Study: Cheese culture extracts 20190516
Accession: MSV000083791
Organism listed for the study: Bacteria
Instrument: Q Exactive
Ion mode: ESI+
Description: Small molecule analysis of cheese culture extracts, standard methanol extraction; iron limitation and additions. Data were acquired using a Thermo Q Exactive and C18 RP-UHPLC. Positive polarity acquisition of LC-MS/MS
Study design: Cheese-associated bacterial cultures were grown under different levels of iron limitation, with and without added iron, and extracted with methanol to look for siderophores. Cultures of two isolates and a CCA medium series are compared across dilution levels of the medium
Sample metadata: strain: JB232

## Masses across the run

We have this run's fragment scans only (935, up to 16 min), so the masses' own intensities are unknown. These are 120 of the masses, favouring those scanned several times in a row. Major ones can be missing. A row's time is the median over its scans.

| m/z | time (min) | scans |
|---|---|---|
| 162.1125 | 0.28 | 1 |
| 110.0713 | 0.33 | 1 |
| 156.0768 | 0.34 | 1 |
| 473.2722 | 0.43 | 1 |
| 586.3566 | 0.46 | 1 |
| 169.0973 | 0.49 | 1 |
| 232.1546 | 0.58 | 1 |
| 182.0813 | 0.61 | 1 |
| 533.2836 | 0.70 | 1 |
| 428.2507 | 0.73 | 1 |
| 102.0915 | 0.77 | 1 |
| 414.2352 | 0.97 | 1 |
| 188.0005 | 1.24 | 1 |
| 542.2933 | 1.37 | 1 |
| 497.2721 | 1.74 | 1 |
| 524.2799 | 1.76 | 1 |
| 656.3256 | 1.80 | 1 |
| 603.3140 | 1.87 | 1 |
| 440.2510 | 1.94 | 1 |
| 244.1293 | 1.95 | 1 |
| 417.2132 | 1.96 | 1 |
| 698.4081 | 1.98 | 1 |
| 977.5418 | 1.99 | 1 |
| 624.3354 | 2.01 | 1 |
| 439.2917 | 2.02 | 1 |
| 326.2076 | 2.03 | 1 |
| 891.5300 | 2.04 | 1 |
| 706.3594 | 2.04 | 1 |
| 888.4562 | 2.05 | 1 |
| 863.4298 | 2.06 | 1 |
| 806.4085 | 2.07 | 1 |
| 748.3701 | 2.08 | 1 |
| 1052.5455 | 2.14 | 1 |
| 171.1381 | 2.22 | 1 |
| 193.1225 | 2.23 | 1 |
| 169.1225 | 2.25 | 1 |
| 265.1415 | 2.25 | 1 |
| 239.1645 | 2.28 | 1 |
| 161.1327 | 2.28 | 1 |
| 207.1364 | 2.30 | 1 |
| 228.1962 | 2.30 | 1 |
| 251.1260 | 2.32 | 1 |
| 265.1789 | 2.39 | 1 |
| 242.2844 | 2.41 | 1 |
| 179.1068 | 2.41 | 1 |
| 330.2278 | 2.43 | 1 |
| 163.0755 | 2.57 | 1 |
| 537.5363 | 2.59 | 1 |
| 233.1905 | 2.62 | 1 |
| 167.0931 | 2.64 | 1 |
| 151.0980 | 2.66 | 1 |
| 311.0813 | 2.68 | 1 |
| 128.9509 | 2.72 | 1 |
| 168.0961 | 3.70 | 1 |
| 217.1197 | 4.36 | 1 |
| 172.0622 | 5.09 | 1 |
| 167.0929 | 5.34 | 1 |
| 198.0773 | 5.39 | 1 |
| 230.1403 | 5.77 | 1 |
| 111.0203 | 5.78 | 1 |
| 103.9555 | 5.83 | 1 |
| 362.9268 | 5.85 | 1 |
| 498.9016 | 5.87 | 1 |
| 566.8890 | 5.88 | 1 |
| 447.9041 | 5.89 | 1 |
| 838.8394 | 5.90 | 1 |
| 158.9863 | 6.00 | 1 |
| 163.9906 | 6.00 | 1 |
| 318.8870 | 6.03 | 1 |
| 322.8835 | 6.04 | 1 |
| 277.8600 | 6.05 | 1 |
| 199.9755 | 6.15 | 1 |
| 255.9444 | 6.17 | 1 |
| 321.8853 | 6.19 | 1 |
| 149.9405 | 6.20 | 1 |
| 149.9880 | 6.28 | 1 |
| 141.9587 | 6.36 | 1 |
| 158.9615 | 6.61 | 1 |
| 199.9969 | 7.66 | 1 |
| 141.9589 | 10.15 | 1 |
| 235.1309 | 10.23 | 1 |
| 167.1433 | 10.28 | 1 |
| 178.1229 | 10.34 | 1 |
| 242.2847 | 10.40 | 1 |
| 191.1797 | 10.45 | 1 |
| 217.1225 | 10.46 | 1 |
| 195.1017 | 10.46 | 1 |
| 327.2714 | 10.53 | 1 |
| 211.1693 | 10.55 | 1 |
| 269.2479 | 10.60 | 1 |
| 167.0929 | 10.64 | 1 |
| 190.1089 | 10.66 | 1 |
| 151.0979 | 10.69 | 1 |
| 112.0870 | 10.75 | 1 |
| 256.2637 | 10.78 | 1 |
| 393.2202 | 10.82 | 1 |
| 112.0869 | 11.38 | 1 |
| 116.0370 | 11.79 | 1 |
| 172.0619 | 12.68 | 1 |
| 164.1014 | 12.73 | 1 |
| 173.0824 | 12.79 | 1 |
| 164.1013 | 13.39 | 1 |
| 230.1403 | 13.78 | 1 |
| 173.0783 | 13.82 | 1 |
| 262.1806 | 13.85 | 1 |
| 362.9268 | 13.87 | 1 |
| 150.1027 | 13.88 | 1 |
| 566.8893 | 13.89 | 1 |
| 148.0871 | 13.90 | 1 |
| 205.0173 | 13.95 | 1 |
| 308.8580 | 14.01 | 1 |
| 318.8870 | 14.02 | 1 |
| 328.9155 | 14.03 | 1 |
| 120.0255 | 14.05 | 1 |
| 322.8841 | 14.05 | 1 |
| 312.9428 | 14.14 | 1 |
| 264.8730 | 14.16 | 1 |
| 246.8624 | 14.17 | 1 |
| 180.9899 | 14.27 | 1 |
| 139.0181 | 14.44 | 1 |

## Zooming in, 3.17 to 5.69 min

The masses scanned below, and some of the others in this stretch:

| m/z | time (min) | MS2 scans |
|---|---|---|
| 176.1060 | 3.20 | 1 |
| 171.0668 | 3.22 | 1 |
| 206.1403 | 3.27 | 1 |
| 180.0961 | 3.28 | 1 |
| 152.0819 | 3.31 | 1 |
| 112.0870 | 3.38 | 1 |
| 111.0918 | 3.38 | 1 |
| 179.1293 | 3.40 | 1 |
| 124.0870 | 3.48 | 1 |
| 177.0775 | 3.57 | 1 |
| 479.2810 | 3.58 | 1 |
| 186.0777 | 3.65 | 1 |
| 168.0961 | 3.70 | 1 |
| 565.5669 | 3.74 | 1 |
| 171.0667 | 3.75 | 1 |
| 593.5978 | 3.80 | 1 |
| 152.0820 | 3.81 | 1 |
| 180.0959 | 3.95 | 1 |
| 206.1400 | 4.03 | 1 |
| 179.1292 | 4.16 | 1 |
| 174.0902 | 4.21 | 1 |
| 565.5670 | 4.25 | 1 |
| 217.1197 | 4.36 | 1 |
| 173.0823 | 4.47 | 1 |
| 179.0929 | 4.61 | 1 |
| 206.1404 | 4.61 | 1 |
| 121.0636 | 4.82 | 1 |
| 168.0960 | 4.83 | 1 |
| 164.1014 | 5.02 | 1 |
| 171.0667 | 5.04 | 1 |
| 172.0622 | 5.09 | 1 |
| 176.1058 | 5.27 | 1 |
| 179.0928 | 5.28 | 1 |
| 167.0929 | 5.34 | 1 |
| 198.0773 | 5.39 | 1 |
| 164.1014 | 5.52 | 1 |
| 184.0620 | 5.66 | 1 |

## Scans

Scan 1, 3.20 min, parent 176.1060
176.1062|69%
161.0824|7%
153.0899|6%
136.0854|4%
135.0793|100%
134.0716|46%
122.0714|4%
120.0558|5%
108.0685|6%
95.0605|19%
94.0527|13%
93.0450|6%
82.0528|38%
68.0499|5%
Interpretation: Low-mass fragments fit 161.0824 C8H9N4+, 134.0716 C7H8N3+. No formula scored well. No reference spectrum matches.

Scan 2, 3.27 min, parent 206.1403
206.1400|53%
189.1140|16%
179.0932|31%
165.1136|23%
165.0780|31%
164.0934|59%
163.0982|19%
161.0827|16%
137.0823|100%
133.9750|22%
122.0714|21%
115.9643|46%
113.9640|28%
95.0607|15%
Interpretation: Best ion formula, uncertain: C10H16N5+.
Assigned peaks: 206.1400: precursor | 189.1140: C10H13N4+ loss of NH3 | 165.1136: C8H13N4+ loss of C2H3N | 164.0934: C7H10N5+ loss of C3H6 | 163.0982: C8H11N4+ loss of C2H5N | 161.0827: C8H9N4+ loss of C2H7N | 137.0823: C6H9N4+ loss of C4H7N | 122.0714: C6H8N3+ loss of C4H8N2 | 95.0607: C5H7N2+

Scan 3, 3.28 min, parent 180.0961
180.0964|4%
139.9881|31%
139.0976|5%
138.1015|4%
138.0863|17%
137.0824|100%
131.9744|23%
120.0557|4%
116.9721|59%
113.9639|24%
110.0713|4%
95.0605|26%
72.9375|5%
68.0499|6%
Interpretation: Best ion formula, uncertain: C8H11N4O+. The selected precursor is its M+1 isotope peak.

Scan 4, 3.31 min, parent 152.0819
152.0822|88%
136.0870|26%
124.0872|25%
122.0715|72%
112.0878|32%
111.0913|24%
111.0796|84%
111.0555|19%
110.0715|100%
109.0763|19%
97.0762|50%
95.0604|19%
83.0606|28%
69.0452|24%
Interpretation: Ion formula C7H10N3O+; adduct and structure open.
Assigned peaks: 152.0822: precursor | 124.0872: C6H10N3+ loss of CO | 122.0715: C6H8N3+ loss of CH2O | 111.0555: C5H7N2O+ loss of C2H3N | 110.0715: C5H8N3+ loss of C2H2O | 109.0763: C6H9N2+ loss of HNCO | 97.0762: C5H9N2+ loss of C2HNO | 95.0604: C5H7N2+ loss of C2H3NO | 83.0606: C4H7N2+ loss of C3H3NO | 69.0452: C3H5N2+ loss of C4H5NO

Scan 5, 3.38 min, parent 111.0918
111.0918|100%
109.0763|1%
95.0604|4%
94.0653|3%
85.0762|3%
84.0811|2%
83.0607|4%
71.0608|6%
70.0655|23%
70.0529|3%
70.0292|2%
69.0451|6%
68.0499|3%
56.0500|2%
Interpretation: Ion formula C6H11N2+; adduct and structure open.
Assigned peaks: 111.0918: precursor | 95.0604: C5H7N2+ loss of CH4 | 94.0653: C6H8N+ loss of NH3 | 85.0762: C4H9N2+ loss of C2H2 | 84.0811: C5H10N+ loss of HCN | 83.0607: C4H7N2+ loss of C2H4 | 71.0608: C3H7N2+ loss of C3H4 | 70.0655: C4H8N+ loss of C2H3N | 69.0451: C3H5N2+ loss of C3H6 | 68.0499: C4H6N+ loss of C2H5N | 56.0500: C3H6N+ loss of C3H5N

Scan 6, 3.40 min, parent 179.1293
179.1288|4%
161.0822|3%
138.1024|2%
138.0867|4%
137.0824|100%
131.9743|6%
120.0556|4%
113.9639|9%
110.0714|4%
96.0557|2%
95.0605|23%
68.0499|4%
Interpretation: C9H15N4+; most likely C9H14N4 as [M+H]+. No structure assigned.
Assigned peaks: 179.1288: precursor | 137.0824: C6H9N4+ loss of C3H6 | 95.0605: C5H7N2+ loss of C4H8N2 | 68.0499: C4H6N+

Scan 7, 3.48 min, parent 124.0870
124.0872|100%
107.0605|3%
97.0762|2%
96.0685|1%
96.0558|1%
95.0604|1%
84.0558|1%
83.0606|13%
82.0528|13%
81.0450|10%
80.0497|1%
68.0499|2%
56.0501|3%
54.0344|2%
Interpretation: Ion formula C6H10N3+; adduct and structure open.
Assigned peaks: 124.0872: precursor | 107.0605: C6H7N2+ loss of NH3 | 97.0762: C5H9N2+ loss of HCN | 96.0558: C4H6N3+ loss of C2H4 | 95.0604: C5H7N2+ loss of CH3N | 83.0606: C4H7N2+ loss of C2H3N | 81.0450: C4H5N2+ loss of C2H5N | 80.0497: C5H6N+ loss of CH4N2 | 68.0499: C4H6N+ loss of C2H4N2 | 56.0501: C3H6N+ loss of C3H4N2 | 54.0344: C3H4N+ loss of C3H6N2

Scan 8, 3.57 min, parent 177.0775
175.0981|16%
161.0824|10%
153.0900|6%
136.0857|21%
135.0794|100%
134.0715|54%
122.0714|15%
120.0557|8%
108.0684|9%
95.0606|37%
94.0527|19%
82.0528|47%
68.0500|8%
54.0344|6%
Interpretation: Best ion formula, uncertain: C8H9N4O+.
Assigned peaks: 135.0794: C7H9N3+• | 134.0715: C7H8N3+ loss of HNCO | 122.0714: C6H8N3+ loss of C2HNO | 120.0557: C6H6N3+ loss of C2H3NO | 95.0606: C5H7N2+ loss of C3H2N2O | 94.0527: C5H6N2+• | 68.0500: C4H6N+ | 54.0344: C3H4N+

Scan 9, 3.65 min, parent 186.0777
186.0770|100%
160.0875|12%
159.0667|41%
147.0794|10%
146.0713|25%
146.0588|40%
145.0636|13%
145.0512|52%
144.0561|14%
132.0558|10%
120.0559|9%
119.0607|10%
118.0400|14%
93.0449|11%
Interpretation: Ion formula C9H8N5+; adduct and structure open.
Assigned peaks: 186.0770: precursor | 159.0667: C8H7N4+ loss of HCN | 146.0713: C8H8N3+ loss of CN2 | 146.0588: C7H6N4+• | 145.0636: C8H7N3+• | 145.0512: C7H5N4+ loss of C2H3N | 144.0561: C8H6N3+ loss of CH2N2 | 132.0558: C7H6N3+ loss of C2H2N2 | 120.0559: C6H6N3+ loss of C3H2N2 | 119.0607: C7H7N2+ loss of C2HN3 | 118.0400: C6H4N3+ loss of C3H4N2 | 93.0449: C5H5N2+ loss of C4H3N3

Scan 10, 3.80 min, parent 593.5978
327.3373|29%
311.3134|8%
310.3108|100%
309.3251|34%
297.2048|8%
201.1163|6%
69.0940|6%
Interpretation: Best ion formula, uncertain: C38H77N2O2+. The call may need more than this one scan.
Ranked candidates for C38H76N2O2 [M+H]+: 0.45 CCCCCCCCCCCCCCCCCC(=O)NCCNC(=O)CCCCCCCCCCCCCCCCC | 0.03 N-(2-aminoethyl)-N-octadecanoyloctadecanamide, CCCCCCCCCCCCCCCCCC(=O)N(CCN)C(=O)CCCCCCCCCCCCCCCCC | 0.52 not listed
Assigned peaks: 327.3373: C20H43N2O+ | 310.3108: C20H40NO+

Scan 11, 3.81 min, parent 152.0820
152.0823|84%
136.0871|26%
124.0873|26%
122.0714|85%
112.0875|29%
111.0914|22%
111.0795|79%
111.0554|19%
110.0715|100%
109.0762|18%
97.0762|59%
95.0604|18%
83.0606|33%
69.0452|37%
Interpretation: Ion formula C7H10N3O+; adduct and structure open.
Assigned peaks: 152.0823: precursor | 124.0873: C6H10N3+ loss of CO | 122.0714: C6H8N3+ loss of CH2O | 111.0554: C5H7N2O+ loss of C2H3N | 110.0715: C5H8N3+ loss of C2H2O | 109.0762: C6H9N2+ loss of HNCO | 97.0762: C5H9N2+ loss of C2HNO | 95.0604: C5H7N2+ loss of C2H3NO | 83.0606: C4H7N2+ loss of C3H3NO | 69.0452: C3H5N2+ loss of C4H5NO

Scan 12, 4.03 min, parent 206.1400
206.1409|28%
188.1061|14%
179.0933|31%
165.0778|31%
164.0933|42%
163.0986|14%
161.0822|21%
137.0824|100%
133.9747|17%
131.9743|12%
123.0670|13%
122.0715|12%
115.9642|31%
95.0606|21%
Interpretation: Best ion formula, uncertain: C10H16N5+.
Assigned peaks: 206.1409: precursor | 188.1061: C10H12N4+• | 164.0933: C7H10N5+ loss of C3H6 | 163.0986: C8H11N4+ loss of C2H5N | 161.0822: C8H9N4+ loss of C2H7N | 137.0824: C6H9N4+ loss of C4H7N | 123.0670: C5H7N4+ loss of C5H9N | 122.0715: C6H8N3+ loss of C4H8N2 | 95.0606: C5H7N2+

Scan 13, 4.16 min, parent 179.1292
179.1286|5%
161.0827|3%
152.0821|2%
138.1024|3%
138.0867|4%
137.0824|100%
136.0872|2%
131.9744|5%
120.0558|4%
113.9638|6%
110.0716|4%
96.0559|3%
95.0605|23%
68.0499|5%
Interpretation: Ion formula C9H15N4+; adduct and structure open.
Assigned peaks: 179.1286: precursor | 137.0824: C6H9N4+ loss of C3H6 | 120.0558: C6H6N3+ loss of C3H9N | 110.0716: C5H8N3+ loss of C4H7N | 95.0605: C5H7N2+ loss of C4H8N2 | 68.0499: C4H6N+

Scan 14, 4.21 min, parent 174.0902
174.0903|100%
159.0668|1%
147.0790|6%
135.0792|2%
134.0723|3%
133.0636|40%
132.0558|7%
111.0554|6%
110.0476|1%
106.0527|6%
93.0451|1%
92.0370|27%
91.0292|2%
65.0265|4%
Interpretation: Neutral losses: HCN to 147.0790. Low-mass fragments fit 132.0558 C7H6N3+. No formula scored well. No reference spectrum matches.

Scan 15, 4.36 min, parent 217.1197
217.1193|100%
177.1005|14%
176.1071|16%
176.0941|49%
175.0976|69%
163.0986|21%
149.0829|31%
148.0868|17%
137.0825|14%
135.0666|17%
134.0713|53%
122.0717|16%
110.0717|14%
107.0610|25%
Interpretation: Best ion formula, uncertain: C10H13N6+.
Assigned peaks: 217.1193: precursor | 177.1005: C8H11N5+• | 176.0941: C8H10N5+ loss of C2H3N | 175.0976: C9H11N4+ loss of CH2N2 | 163.0986: C8H11N4+ loss of C2H2N2 | 149.0829: C7H9N4+ loss of C3H4N2 | 148.0868: C8H10N3+ loss of C2H3N3 | 137.0825: C6H9N4+ loss of C4H4N2 | 135.0666: C6H7N4+ loss of C4H6N2 | 134.0713: C7H8N3+ loss of C3H5N3 | 122.0717: C6H8N3+ loss of C4H5N3 | 110.0717: C5H8N3+ | 107.0610: C6H7N2+

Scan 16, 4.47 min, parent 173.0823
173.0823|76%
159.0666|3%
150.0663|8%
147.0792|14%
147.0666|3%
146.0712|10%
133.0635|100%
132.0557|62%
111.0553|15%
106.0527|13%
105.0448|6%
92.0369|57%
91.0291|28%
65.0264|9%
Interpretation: Best ion formula, uncertain: C9H9N4+. The call may need more than this one scan.
Assigned peaks: 173.0823: precursor | 147.0792: C8H9N3+• | 146.0712: C8H8N3+ loss of HCN | 133.0635: C7H7N3+• | 132.0557: C7H6N3+ loss of C2H3N | 106.0527: C6H6N2+• | 105.0448: C6H5N2+ loss of C3H4N2 | 92.0369: C5H4N2+• | 91.0291: C5H3N2+ loss of C4H6N2

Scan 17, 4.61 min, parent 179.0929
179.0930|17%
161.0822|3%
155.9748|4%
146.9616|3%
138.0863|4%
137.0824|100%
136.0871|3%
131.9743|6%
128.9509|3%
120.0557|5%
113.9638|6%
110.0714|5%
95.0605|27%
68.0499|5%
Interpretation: Best ion formula, uncertain: C8H11N4O+.
Assigned peaks: 179.0930: precursor | 137.0824: C6H9N4+ loss of C2H2O | 120.0557: C6H6N3+ loss of C2H5NO | 110.0714: C5H8N3+ loss of C3H3NO | 95.0605: C5H7N2+ loss of C3H4N2O | 68.0499: C4H6N+

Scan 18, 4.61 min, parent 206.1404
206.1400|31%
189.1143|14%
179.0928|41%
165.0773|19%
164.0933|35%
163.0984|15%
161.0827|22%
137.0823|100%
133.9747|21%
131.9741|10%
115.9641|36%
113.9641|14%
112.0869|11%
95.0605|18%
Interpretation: Best ion formula, uncertain: C10H16N5+.
Assigned peaks: 206.1400: precursor | 189.1143: C10H13N4+ loss of NH3 | 164.0933: C7H10N5+ loss of C3H6 | 163.0984: C8H11N4+ loss of C2H5N | 161.0827: C8H9N4+ loss of C2H7N | 137.0823: C6H9N4+ loss of C4H7N | 112.0869: C5H10N3+ loss of C5H6N2 | 95.0605: C5H7N2+

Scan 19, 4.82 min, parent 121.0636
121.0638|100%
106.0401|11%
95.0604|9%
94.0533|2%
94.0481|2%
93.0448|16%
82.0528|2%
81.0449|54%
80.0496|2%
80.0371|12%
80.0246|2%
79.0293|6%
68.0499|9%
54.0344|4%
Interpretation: Low-mass fragments fit 106.0401 C5H4N3+, 93.0448 C5H5N2+, 81.0449 C4H5N2+, 79.0293 C4H3N2+, 54.0344 C3H4N+. No formula scored well. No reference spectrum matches.

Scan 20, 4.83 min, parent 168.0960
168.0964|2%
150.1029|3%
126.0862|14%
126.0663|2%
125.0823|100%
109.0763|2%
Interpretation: C7H11N4O+; most likely C7H10N4O as [M+H]+. No structure assigned. The selected precursor is its M+1 isotope peak.

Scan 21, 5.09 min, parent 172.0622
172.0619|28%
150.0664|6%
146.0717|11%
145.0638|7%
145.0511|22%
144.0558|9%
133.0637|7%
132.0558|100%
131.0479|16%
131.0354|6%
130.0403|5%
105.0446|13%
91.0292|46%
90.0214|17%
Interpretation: C8H6N5+ fits the precursor's mass; [M+H]+ of C8H5N5. Structure not assigned.
Assigned peaks: 172.0619: precursor | 145.0511: C7H5N4+ loss of HCN | 132.0558: C7H6N3+ loss of CN2 | 131.0479: C7H5N3+• | 130.0403: C7H4N3+ loss of CH2N2 | 105.0446: C6H5N2+ loss of C2HN3 | 91.0292: C5H3N2+ loss of C3H3N3

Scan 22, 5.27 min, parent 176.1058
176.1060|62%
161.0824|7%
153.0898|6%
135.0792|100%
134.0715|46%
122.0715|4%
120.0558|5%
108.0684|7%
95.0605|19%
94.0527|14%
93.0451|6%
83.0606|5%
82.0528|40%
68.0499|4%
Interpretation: Low-mass fragments fit 161.0824 C8H9N4+, 134.0715 C7H8N3+, 120.0558 C6H6N3+. No formula scored well. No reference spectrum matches.

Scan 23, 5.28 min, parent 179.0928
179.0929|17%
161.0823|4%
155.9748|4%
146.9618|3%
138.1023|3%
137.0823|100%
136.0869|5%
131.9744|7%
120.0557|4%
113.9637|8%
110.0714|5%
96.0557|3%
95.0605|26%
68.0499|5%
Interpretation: Best ion formula, uncertain: C8H11N4O+.
Assigned peaks: 179.0929: precursor | 137.0823: C6H9N4+ loss of C2H2O | 136.0869: C7H10N3+ loss of HNCO | 120.0557: C6H6N3+ loss of C2H5NO | 110.0714: C5H8N3+ loss of C3H3NO | 95.0605: C5H7N2+ loss of C3H4N2O | 68.0499: C4H6N+

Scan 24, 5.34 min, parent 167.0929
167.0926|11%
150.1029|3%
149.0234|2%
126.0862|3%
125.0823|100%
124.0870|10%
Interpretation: C7H11N4O+; most likely C7H10N4O as [M+H]+. No structure assigned.
Ranked candidates for C7H10N4O [M+H]+: 0.06 CC(=O)Nc1nc(C)nc(C)n1 (in silico) | 0.05 CC(=O)Nc1nnc(C)c(C)n1 (in silico) | 0.04 N-[6-(methylamino)pyrimidin-4-yl]acetamide, CNc1cc(NC(C)=O)ncn1 | 0.85 not listed
Assigned peaks: 167.0926: precursor | 125.0823: C5H9N4+ loss of C2H2O | 124.0870: C6H10N3+ loss of HNCO

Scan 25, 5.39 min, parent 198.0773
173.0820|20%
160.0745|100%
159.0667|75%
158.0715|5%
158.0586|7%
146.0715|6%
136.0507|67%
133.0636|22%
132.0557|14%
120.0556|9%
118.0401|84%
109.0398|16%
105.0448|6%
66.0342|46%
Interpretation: Neutral losses: C5H8O4 to 66.0342. Low-mass fragments fit 120.0556 C6H6N3+, 118.0401 C6H4N3+, 105.0448 C6H5N2+, 66.0342 C4H4N+. Candidate ion formulas, none certain: C10H8N5+ 0.39. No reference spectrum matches.

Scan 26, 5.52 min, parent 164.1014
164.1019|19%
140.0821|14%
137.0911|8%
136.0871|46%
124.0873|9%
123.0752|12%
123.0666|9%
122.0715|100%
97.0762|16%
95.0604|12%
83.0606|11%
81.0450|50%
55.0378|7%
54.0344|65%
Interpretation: C8H11N4+; most likely C8H10N4 as [M+H]+. No structure assigned. The selected precursor is its M+1 isotope peak.

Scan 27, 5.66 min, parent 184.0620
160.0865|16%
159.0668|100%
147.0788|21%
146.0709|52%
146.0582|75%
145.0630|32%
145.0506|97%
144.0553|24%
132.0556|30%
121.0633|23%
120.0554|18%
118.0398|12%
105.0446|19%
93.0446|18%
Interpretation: Low-mass fragments fit 120.0554 C6H6N3+, 105.0446 C6H5N2+, 93.0446 C5H5N2+. No formula scored well. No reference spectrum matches.

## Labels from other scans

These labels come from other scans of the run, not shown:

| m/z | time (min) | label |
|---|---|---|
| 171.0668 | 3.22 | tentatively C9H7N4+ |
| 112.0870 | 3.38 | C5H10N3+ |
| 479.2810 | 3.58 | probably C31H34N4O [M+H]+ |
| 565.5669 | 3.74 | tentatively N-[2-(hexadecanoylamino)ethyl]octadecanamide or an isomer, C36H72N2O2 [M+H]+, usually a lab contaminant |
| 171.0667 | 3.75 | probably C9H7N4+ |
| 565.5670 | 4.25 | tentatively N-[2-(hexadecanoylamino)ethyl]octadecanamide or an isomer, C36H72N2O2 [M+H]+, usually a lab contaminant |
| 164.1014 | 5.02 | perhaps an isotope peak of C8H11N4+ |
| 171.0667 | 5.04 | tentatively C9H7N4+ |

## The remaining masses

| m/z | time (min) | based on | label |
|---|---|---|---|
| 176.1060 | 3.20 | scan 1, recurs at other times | no label (perhaps background, or a peak's tail) |
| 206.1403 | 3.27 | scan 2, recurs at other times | tentatively C10H16N5+ (perhaps background, or a peak's tail) |
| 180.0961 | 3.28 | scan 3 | perhaps an isotope peak of C8H11N4O+ |
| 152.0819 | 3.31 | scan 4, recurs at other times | C7H10N3O+ (perhaps background, or a peak's tail) |
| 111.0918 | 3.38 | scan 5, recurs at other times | C6H11N2+ (perhaps background, or a peak's tail) |
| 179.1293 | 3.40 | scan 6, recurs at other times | probably C9H14N4 [M+H]+ (perhaps background, or a peak's tail) |
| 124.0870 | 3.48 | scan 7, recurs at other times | C6H10N3+ (perhaps background, or a peak's tail) |
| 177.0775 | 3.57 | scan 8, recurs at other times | tentatively C8H9N4O+ (perhaps background, or a peak's tail) |
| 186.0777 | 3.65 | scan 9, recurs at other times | C9H8N5+ (perhaps background, or a peak's tail) |
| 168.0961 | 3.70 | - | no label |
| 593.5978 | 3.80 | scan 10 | tentatively C38H77N2O2+ |
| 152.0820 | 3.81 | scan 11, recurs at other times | C7H10N3O+ (perhaps background, or a peak's tail) |
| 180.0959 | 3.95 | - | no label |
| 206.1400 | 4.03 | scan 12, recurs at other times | tentatively C10H16N5+ (perhaps background, or a peak's tail) |
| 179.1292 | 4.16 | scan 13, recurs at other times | C9H15N4+ (perhaps background, or a peak's tail) |
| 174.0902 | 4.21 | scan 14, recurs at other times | no label (perhaps background, or a peak's tail) |
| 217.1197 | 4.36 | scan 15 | tentatively C10H13N6+ |
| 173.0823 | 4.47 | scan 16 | tentatively C9H9N4+ |
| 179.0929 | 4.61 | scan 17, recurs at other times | tentatively C8H11N4O+ (perhaps background, or a peak's tail) |
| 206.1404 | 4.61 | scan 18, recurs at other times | tentatively C10H16N5+ (perhaps background, or a peak's tail) |
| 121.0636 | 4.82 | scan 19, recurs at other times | no label (perhaps background, or a peak's tail) |
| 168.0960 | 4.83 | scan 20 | perhaps an isotope peak of C7H11N4O+ |
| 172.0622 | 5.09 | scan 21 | probably C8H5N5 [M+H]+ |
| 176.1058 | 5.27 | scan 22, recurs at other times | no label (perhaps background, or a peak's tail) |
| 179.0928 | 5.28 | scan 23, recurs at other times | tentatively C8H11N4O+ (perhaps background, or a peak's tail) |
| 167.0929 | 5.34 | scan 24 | probably C7H10N4O [M+H]+ |
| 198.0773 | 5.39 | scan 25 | no label |
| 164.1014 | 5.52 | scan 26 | perhaps an isotope peak of C8H11N4+ |
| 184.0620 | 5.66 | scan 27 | no label |